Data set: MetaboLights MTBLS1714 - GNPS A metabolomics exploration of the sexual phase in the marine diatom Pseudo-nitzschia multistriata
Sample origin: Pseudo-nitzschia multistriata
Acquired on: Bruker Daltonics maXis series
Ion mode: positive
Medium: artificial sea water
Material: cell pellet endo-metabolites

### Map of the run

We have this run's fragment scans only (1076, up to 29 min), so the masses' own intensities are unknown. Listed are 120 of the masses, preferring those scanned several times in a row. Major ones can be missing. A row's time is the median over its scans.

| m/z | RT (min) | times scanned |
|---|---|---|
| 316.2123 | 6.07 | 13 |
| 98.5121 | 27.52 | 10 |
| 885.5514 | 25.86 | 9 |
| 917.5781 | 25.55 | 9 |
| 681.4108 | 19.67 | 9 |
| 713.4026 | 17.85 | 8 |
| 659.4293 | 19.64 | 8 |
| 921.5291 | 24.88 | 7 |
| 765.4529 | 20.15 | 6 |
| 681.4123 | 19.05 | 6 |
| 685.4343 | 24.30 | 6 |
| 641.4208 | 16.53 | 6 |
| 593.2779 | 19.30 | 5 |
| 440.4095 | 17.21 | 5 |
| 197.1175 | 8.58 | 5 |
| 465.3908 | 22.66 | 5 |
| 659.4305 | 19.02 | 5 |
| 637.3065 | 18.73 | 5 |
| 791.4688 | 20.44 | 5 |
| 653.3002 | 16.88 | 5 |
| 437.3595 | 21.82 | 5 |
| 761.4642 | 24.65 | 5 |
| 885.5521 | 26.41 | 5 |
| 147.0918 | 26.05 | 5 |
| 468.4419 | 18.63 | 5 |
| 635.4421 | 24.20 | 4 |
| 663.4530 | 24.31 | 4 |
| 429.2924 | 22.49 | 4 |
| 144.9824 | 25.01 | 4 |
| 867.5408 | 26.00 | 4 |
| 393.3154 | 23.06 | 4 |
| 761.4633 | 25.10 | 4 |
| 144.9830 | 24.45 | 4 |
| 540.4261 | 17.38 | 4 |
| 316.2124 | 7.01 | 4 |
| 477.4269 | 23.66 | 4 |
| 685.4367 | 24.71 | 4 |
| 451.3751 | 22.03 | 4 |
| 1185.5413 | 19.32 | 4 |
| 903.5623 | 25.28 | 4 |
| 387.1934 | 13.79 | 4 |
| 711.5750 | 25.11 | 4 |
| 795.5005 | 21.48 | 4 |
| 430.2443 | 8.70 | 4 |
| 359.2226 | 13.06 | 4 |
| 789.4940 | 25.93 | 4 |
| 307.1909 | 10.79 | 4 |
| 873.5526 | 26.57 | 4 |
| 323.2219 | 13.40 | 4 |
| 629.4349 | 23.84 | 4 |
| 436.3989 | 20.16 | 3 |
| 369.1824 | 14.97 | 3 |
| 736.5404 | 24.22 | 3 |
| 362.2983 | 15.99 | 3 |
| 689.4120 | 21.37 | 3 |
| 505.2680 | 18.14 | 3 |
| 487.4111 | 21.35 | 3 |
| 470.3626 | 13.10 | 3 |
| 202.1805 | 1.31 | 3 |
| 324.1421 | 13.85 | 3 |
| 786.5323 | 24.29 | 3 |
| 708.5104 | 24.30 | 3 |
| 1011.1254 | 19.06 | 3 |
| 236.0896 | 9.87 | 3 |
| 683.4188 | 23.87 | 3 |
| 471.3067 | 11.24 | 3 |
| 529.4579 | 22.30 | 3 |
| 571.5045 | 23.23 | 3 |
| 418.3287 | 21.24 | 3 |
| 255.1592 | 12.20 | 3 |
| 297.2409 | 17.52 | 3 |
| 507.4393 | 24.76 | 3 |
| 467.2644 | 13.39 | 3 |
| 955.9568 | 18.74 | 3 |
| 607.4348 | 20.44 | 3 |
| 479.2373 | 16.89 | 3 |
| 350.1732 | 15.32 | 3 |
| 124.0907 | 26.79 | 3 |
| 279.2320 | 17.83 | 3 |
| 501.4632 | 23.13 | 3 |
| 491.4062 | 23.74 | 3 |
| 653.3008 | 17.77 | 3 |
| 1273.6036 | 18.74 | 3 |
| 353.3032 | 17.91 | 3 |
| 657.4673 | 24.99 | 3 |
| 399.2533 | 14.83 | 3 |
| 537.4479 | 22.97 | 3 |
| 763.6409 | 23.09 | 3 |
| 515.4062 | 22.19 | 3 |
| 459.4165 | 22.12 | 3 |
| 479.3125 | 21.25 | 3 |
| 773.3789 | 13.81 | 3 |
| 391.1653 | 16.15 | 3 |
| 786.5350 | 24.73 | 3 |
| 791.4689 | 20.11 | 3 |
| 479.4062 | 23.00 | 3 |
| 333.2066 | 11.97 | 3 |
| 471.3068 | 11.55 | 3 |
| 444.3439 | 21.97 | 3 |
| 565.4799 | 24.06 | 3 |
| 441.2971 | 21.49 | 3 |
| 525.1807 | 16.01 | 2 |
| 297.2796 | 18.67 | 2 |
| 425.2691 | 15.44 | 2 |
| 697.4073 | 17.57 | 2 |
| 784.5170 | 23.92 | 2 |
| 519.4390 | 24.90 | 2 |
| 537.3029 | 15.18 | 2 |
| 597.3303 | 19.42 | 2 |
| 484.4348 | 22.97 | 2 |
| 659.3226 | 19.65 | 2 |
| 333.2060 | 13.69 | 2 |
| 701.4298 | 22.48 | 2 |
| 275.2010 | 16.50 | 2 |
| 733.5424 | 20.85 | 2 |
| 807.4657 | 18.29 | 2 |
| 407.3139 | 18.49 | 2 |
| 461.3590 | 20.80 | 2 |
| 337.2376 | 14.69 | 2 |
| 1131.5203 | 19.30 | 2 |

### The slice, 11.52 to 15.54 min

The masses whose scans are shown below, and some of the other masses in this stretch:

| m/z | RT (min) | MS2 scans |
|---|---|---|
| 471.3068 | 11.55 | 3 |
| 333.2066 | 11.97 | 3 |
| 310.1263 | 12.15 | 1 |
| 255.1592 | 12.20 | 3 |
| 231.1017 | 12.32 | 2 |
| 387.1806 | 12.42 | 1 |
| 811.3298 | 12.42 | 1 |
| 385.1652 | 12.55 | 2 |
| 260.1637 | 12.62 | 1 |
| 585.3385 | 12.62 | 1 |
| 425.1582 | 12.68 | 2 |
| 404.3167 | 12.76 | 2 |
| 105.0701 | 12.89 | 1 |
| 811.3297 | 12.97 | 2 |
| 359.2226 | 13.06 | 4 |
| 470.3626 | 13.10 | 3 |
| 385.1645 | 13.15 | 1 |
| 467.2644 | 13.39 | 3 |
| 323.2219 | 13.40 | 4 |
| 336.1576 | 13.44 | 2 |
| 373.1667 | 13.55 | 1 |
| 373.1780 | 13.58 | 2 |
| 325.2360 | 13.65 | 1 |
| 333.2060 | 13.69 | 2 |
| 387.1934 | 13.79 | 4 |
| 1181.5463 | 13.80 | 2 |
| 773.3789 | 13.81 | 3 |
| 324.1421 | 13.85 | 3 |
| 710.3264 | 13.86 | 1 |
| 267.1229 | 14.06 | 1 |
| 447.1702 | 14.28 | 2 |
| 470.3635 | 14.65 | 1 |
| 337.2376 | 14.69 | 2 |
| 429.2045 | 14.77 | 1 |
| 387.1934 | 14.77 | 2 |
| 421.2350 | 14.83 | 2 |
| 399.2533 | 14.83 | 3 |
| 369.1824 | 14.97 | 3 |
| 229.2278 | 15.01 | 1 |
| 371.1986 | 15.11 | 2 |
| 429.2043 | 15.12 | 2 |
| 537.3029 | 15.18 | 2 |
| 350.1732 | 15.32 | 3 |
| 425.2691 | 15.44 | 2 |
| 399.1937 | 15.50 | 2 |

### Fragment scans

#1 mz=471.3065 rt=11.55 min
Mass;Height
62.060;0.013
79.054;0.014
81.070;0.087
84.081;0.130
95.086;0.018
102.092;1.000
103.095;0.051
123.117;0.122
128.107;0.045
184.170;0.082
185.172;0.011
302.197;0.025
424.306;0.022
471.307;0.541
Best ion formula, uncertain: C24H43N2O7+. Confidence 0.80.
Annotated peaks: 81.070 C6H9+ | 84.081 C5H10N+ | 102.092 C5H12NO+ | 123.117 C9H15+ | 128.107 C7H14NO+ | 184.170 C11H22NO+ | 471.307 precursor

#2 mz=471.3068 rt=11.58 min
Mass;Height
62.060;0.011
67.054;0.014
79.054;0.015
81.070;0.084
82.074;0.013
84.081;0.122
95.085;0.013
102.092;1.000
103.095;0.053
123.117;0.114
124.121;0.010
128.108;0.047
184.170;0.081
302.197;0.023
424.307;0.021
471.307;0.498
Best ion formula, uncertain: C24H43N2O7+. Confidence 0.80.
Annotated peaks: 81.070 C6H9+ | 84.081 C5H10N+ | 102.092 C5H12NO+ | 123.117 C9H15+ | 128.108 C7H14NO+ | 184.170 C11H22NO+ | 471.307 precursor

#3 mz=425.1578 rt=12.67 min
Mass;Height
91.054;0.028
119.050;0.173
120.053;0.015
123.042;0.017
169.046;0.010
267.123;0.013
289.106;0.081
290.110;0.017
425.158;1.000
Ion C22H26NaO7+, likely [M+Na]+ of C22H26O7; structure open. Confidence 0.84. Class: Benzene and substituted derivatives.
Annotated peaks: 91.054 C7H7+ | 119.050 C8H7O+ | 123.042 C5H8NaO2+ | 169.046 C6H10NaO4+ | 267.123 C14H19O5+ (C8H7NaO2 lost) | 289.106 C14H18NaO5+ (C8H8O2 lost) | 425.158 precursor

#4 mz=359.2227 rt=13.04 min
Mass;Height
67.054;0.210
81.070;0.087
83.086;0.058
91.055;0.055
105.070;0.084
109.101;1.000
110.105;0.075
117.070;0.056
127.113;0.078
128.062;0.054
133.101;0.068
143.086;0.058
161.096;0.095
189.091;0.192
Ion C22H31O4+, likely [M+H]+ of C22H30O4; structure open. Confidence 0.73.
Annotated peaks: 67.054 C5H7+ | 81.070 C6H9+ | 83.086 C6H11+ | 91.055 C7H7+ | 105.070 C8H9+ | 109.101 C8H13+ | 117.070 C9H9+ | 127.113 C8H15O+ | 133.101 C10H13+ | 143.086 C11H11+ | 161.096 C11H13O+ (C11H18O3 lost) | 189.091 C12H13O2+ (C10H18O2 lost)

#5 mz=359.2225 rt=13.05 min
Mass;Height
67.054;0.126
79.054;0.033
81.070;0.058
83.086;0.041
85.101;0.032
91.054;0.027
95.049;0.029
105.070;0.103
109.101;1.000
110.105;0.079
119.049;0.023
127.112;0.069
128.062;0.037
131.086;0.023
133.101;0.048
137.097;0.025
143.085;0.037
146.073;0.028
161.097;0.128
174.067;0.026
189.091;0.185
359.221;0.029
Ion C22H31O4+, likely [M+H]+ of C22H30O4; structure open. Confidence 0.73.
Annotated peaks: 67.054 C5H7+ | 81.070 C6H9+ | 83.086 C6H11+ | 105.070 C8H9+ | 109.101 C8H13+ | 127.112 C8H15O+ | 133.101 C10H13+ | 161.097 C11H13O+ (C11H18O3 lost) | 189.091 C12H13O2+ (C10H18O2 lost) | 359.221 precursor

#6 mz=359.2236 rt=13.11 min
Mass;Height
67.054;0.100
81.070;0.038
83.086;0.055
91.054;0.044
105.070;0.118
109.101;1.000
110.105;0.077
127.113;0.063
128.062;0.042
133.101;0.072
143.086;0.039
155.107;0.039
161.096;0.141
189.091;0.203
Ion C22H31O4+, likely [M+H]+ of C22H30O4; structure open. Confidence 0.73.
Annotated peaks: 67.054 C5H7+ | 83.086 C6H11+ | 91.054 C7H7+ | 105.070 C8H9+ | 109.101 C8H13+ | 127.113 C8H15O+ | 133.101 C10H13+ | 161.096 C11H13O+ (C11H18O3 lost) | 189.091 C12H13O2+ (C10H18O2 lost)

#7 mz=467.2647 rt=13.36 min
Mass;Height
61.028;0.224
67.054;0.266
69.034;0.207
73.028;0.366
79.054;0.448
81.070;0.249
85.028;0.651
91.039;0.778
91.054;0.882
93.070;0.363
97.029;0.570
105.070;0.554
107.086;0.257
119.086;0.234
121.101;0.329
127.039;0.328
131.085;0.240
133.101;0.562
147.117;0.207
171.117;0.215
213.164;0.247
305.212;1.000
Probably MGMG 16:4, C25H40O9, as [M+H-H2O]+. Confidence 0.79.
Annotated peaks: 61.028 C2H5O2+ | 67.054 C5H7+ | 69.034 C4H5O+ | 73.028 C3H5O2+ | 79.054 C6H7+ | 81.070 C6H9+ | 85.028 C4H5O2+ | 91.039 C3H7O3+ | 91.054 C7H7+ | 93.070 C7H9+ | 97.029 C5H5O2+ | 105.070 C8H9+ | 107.086 C8H11+ | 119.086 C9H11+ | 121.101 C9H13+ | 127.039 C6H7O3+ | 131.085 C10H11+ | 133.101 C10H13+ | 147.117 C11H15+ | 171.117 C13H15+ | 213.164 C16H21+ | 305.212 C19H29O3+ (C6H10O5 lost)

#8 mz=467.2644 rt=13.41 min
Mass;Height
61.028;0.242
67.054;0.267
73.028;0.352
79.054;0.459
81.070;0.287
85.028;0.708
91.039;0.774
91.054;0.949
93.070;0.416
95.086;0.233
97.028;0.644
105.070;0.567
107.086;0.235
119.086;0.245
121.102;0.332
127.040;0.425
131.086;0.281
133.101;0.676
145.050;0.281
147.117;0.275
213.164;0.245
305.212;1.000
Probably MGMG 16:4, C25H40O9, as [M+H-H2O]+. Confidence 0.79.
Annotated peaks: 61.028 C2H5O2+ | 67.054 C5H7+ | 73.028 C3H5O2+ | 79.054 C6H7+ | 81.070 C6H9+ | 85.028 C4H5O2+ | 91.039 C3H7O3+ | 91.054 C7H7+ | 93.070 C7H9+ | 95.086 C7H11+ | 97.028 C5H5O2+ | 105.070 C8H9+ | 107.086 C8H11+ | 119.086 C9H11+ | 121.102 C9H13+ | 127.040 C6H7O3+ | 131.086 C10H11+ | 133.101 C10H13+ | 145.050 C6H9O4+ | 147.117 C11H15+ | 213.164 C16H21+ | 305.212 C19H29O3+ (C6H10O5 lost)

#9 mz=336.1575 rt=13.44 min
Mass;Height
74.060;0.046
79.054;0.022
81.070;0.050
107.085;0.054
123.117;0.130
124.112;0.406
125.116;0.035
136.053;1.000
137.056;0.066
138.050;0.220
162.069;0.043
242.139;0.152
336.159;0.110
Best ion formula, uncertain: C15H27ClNO5+. Confidence 0.50.
Annotated peaks: 74.060 C3H8NO+ | 81.070 C6H9+ | 107.085 C8H11+ | 123.117 C9H15+ | 124.112 C8H14N+ | 136.053 C5H11ClNO+ | 162.069 C7H13ClNO+ (C8H14O4 lost) | 242.139 C12H20NO4+ (C3H7ClO lost) | 336.159 precursor
Possible structures for C15H26ClNO5 [M+H]+ (probability): CC1(C)CC(OC(=O)CCC(=O)O)CC(C)(C)N1OCCCl (in silico) 15% | not listed 85%

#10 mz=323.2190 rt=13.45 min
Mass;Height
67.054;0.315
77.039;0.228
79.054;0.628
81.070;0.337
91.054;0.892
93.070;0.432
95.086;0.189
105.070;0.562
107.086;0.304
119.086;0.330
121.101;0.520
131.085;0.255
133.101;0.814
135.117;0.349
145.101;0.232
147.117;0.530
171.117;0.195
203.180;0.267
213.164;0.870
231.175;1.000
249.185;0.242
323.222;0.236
Best ion formula, uncertain: C19H31O4+. Confidence 0.80.
Annotated peaks: 67.054 C5H7+ | 77.039 C6H5+ | 79.054 C6H7+ | 81.070 C6H9+ | 91.054 C7H7+ | 93.070 C7H9+ | 95.086 C7H11+ | 105.070 C8H9+ | 107.086 C8H11+ | 119.086 C9H11+ | 121.101 C9H13+ | 131.085 C10H11+ (C9H20O4 lost) | 133.101 C10H13+ (C9H18O4 lost) | 135.117 C10H15+ (C9H16O4 lost) | 145.101 C11H13+ (C8H18O4 lost) | 147.117 C11H15+ (C8H16O4 lost) | 171.117 C13H15+ | 203.180 C15H23+ (C4H8O4 lost) | 213.164 C16H21+ | 231.175 C16H23O+ (C3H8O3 lost) | 249.185 C16H25O2+ (C3H6O2 lost) | 323.222 precursor

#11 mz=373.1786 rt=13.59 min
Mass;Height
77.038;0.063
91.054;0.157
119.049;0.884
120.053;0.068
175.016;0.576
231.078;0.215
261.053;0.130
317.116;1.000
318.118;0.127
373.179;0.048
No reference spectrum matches. Ranked ion formulas (unconfirmed): C18H30O6P+ 0.10. Mass differences fit C4H8 to 317.116. By mass alone: 91.054 C7H7+, 77.038 C6H5+. Commonly read as 91.054 (benzyl or tropylium), though other structures fit.

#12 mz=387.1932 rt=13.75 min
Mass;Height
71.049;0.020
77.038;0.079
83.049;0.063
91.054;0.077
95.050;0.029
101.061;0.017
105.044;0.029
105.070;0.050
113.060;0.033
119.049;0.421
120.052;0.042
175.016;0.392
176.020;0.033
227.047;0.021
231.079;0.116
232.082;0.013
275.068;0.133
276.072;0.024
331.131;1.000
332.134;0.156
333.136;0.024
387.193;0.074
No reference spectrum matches. Ranked ion formulas (unconfirmed): C24H28NaO3+ 0.10. Mass differences fit C4H8 to 331.131. By mass alone: 91.054 C7H7+, 83.049 C5H7O+, 77.038 C6H5+.

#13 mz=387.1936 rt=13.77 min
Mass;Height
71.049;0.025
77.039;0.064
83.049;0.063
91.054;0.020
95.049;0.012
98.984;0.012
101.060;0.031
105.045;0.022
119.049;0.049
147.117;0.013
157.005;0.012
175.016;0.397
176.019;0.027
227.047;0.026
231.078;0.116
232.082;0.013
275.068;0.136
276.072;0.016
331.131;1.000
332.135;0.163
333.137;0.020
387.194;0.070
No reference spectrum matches. Ranked ion formulas (unconfirmed): C24H28NaO3+ 0.09. Mass differences fit C4H8 to 331.131. By mass alone: 83.049 C5H7O+, 77.039 C6H5+.

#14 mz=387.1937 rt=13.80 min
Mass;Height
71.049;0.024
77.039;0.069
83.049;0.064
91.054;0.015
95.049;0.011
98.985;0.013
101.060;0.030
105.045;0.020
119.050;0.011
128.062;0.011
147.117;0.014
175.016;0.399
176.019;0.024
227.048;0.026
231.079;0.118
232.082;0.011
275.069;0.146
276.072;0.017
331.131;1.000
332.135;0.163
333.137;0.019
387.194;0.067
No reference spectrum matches. Ranked ion formulas (unconfirmed): C19H32O6P+ 0.30. Mass differences fit C4H8 to 331.131. By mass alone: 83.049 C5H7O+, 77.039 C6H5+.

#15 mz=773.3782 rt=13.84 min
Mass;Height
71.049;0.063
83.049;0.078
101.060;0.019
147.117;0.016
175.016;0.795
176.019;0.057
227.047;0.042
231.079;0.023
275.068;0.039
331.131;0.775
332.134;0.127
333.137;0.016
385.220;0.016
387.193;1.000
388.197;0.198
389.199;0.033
The ion at 387.193 would be the monomer if this is a proton-bound dimer. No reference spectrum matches. Formula: undetermined. By mass alone: 83.049 C5H7O+, 71.049 C4H7O+.

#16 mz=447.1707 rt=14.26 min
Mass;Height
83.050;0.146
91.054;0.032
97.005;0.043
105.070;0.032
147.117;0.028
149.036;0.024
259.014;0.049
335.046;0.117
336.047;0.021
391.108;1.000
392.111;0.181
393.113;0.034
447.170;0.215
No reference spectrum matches. Ranked ion formulas (unconfirmed): C20H33O7P2+ 0.09. Mass differences fit C4H8 to 391.108. By mass alone: 83.050 C5H7O+.

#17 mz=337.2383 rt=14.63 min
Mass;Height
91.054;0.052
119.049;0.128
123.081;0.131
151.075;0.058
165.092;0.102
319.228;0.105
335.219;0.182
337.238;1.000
Ion C20H33O4+, likely [M+H]+ of C20H32O4; structure open. Confidence 0.86.
Annotated peaks: 91.054 C7H7+ | 119.049 C8H7O+ | 123.081 C8H11O+ | 151.075 C9H11O2+ (C11H22O2 lost) | 165.092 C10H13O2+ (C10H20O2 lost) | 319.228 C20H31O3+ (H2O lost) | 337.238 precursor

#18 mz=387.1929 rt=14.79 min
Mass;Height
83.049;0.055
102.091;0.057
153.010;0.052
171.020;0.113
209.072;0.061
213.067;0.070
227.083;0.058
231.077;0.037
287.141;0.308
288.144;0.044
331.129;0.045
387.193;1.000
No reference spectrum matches. Formula: undetermined. By mass alone: 102.091 C5H12NO+, 83.049 C5H7O+.

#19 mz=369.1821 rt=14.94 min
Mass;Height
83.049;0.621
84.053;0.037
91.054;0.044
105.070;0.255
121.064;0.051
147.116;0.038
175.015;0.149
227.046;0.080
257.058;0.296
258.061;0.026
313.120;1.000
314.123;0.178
Best ion formula, uncertain: C21H25N2O4+.

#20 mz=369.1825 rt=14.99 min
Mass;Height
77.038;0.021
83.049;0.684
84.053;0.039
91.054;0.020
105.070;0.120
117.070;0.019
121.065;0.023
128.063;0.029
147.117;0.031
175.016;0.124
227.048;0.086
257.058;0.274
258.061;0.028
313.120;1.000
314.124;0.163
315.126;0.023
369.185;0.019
Best ion formula, uncertain: C21H25N2O4+.

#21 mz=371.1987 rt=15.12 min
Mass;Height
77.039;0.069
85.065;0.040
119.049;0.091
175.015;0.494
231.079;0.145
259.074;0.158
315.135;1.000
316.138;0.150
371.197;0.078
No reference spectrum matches. Ranked ion formulas (unconfirmed): C19H32O5P+ 0.21. Mass differences fit C4H8 to 315.135. By mass alone: 77.039 C6H5+.

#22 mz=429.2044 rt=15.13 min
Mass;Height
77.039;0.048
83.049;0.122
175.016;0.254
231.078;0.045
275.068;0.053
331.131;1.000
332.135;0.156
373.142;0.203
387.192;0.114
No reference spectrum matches. Ranked ion formulas (unconfirmed): C21H34O7P+ 0.61; C26H30NaO4+ 0.10. If right, neutral C21H33O7P, [M+H]+. Under C21H34O7P+: assigned product ions: 373.142 C17H26O7P+, 331.131 C15H24O6P+, 275.068 C11H16O6P+, 231.078 C10H16O4P+, 175.016 C6H8O4P+, 83.049 C5H7O+, 77.039 C6H5+. Mass differences fit C4H8 to 373.142.

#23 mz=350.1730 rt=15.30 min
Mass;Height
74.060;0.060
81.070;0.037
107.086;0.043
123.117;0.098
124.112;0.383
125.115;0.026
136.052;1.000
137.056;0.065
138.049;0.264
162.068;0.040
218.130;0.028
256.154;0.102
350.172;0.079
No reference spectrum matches. Ranked ion formulas (unconfirmed): C15H29NO6P+ 0.19. By mass alone: 124.112 C8H14N+, 123.117 C9H15+, 74.060 C3H8NO+.

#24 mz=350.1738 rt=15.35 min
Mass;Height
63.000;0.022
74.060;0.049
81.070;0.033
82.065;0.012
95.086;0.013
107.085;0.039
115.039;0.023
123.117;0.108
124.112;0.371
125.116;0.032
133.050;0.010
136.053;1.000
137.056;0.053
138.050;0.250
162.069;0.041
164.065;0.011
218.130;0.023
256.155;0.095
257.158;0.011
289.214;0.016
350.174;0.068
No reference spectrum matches. Formula: undetermined. By mass alone: 124.112 C8H14N+, 123.117 C9H15+.

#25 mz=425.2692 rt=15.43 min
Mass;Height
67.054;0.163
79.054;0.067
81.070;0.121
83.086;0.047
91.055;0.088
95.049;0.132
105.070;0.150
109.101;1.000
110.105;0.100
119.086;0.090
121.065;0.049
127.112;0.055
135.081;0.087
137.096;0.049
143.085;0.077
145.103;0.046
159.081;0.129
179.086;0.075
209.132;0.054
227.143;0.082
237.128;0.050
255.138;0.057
[M+H]+ of C27H36O4; a weak lead is Apo-10a(2)-fucoxanthinal, CC(C=CC=O)=CC=CC=C(C)C=CC=C(C)C(=O)CC12OC1(C)CC(O)CC2(C)C or something close to it. Confidence 0.51. Class: Prenol lipids.
Annotated peaks: 67.054 C5H7+ | 79.054 C6H7+ | 81.070 C6H9+ | 83.086 C6H11+ | 91.055 C7H7+ | 95.049 C6H7O+ | 105.070 C8H9+ | 109.101 C8H13+ | 119.086 C9H11+ | 121.065 C8H9O+ | 127.112 C8H15O+ | 135.081 C9H11O+ | 137.096 C9H13O+ | 143.085 C11H11+ | 159.081 C11H11O+ | 179.086 C14H11+ | 209.132 C16H17+ | 227.143 C16H19O+ (C11H18O3 lost) | 237.128 C17H17O+ (C10H20O3 lost) | 255.138 C17H19O2+ (C10H18O2 lost)
Possible structures for C27H36O4 [M+H]+ (probability): Apo-10a(2)-fucoxanthinal, CC(C=CC=O)=CC=CC=C(C)C=CC=C(C)C(=O)CC12OC1(C)CC(O)CC2(C)C 40% | CC(C=CC=O)=CC=CC=C(C)C=CC=C(C)C(=O)CC(=O)C1(C)CC(O)CC1(C)C (in silico) 5% | not listed 55%

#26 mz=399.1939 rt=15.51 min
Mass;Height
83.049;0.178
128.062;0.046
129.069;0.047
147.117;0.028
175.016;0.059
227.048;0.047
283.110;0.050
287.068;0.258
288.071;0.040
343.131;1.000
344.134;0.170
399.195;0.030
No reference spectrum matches. Ranked ion formulas (unconfirmed): C20H32O6P+ 0.14. Mass differences fit C4H8 to 343.131. By mass alone: 83.049 C5H7O+.

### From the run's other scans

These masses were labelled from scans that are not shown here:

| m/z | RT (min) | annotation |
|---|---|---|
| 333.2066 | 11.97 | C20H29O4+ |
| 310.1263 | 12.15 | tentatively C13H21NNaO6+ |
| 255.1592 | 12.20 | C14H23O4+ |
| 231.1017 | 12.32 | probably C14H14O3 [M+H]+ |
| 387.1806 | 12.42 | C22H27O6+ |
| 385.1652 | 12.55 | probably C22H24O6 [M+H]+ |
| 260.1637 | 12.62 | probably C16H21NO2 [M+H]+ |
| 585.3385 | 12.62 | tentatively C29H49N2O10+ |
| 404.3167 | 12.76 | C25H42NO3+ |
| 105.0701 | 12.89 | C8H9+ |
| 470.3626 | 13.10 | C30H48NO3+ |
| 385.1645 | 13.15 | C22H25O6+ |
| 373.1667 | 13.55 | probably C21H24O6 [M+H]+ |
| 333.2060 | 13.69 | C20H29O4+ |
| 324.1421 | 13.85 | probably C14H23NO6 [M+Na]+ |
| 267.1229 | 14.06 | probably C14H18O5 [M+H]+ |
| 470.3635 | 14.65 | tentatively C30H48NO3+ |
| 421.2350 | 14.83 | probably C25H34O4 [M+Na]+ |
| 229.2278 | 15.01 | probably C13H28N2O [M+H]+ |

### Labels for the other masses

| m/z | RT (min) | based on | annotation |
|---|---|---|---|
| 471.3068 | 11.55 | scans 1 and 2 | tentatively C24H43N2O7+ |
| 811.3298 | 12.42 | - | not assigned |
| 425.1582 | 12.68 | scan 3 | probably C22H26O7 [M+Na]+ |
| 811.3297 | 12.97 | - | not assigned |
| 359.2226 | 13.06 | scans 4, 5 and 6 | probably C22H30O4 [M+H]+ |
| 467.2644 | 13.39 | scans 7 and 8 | likely MGMG 16:4, C25H40O9 [M+H-H2O]+ |
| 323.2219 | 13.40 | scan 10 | tentatively C19H31O4+ |
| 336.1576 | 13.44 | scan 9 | tentatively C15H27ClNO5+ |
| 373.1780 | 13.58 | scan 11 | not assigned |
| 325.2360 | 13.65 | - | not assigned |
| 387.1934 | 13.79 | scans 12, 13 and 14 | not assigned |
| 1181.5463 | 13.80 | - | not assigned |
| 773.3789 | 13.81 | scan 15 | not assigned |
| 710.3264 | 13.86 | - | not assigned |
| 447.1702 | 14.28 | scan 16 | not assigned |
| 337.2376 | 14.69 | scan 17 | probably C20H32O4 [M+H]+ |
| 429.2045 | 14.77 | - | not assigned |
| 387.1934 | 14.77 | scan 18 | not assigned |
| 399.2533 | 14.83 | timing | probably [M+H]+ of the molecule that gives 421.2350 (C25H34O4) |
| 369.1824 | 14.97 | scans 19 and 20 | tentatively C21H25N2O4+ |
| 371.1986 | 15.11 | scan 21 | not assigned |
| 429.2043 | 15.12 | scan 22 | not assigned |
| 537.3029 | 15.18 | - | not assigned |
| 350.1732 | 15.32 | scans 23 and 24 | not assigned |
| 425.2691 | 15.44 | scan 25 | tentatively Apo-10a(2)-fucoxanthinal or an isomer, C27H36O4 [M+H]+ |
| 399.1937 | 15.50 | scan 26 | not assigned |

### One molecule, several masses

- At 14.83 min, 2 masses probably come from one molecule, C25H34O4: 421.2350 [M+Na]+ and 399.2533 [M+H]+.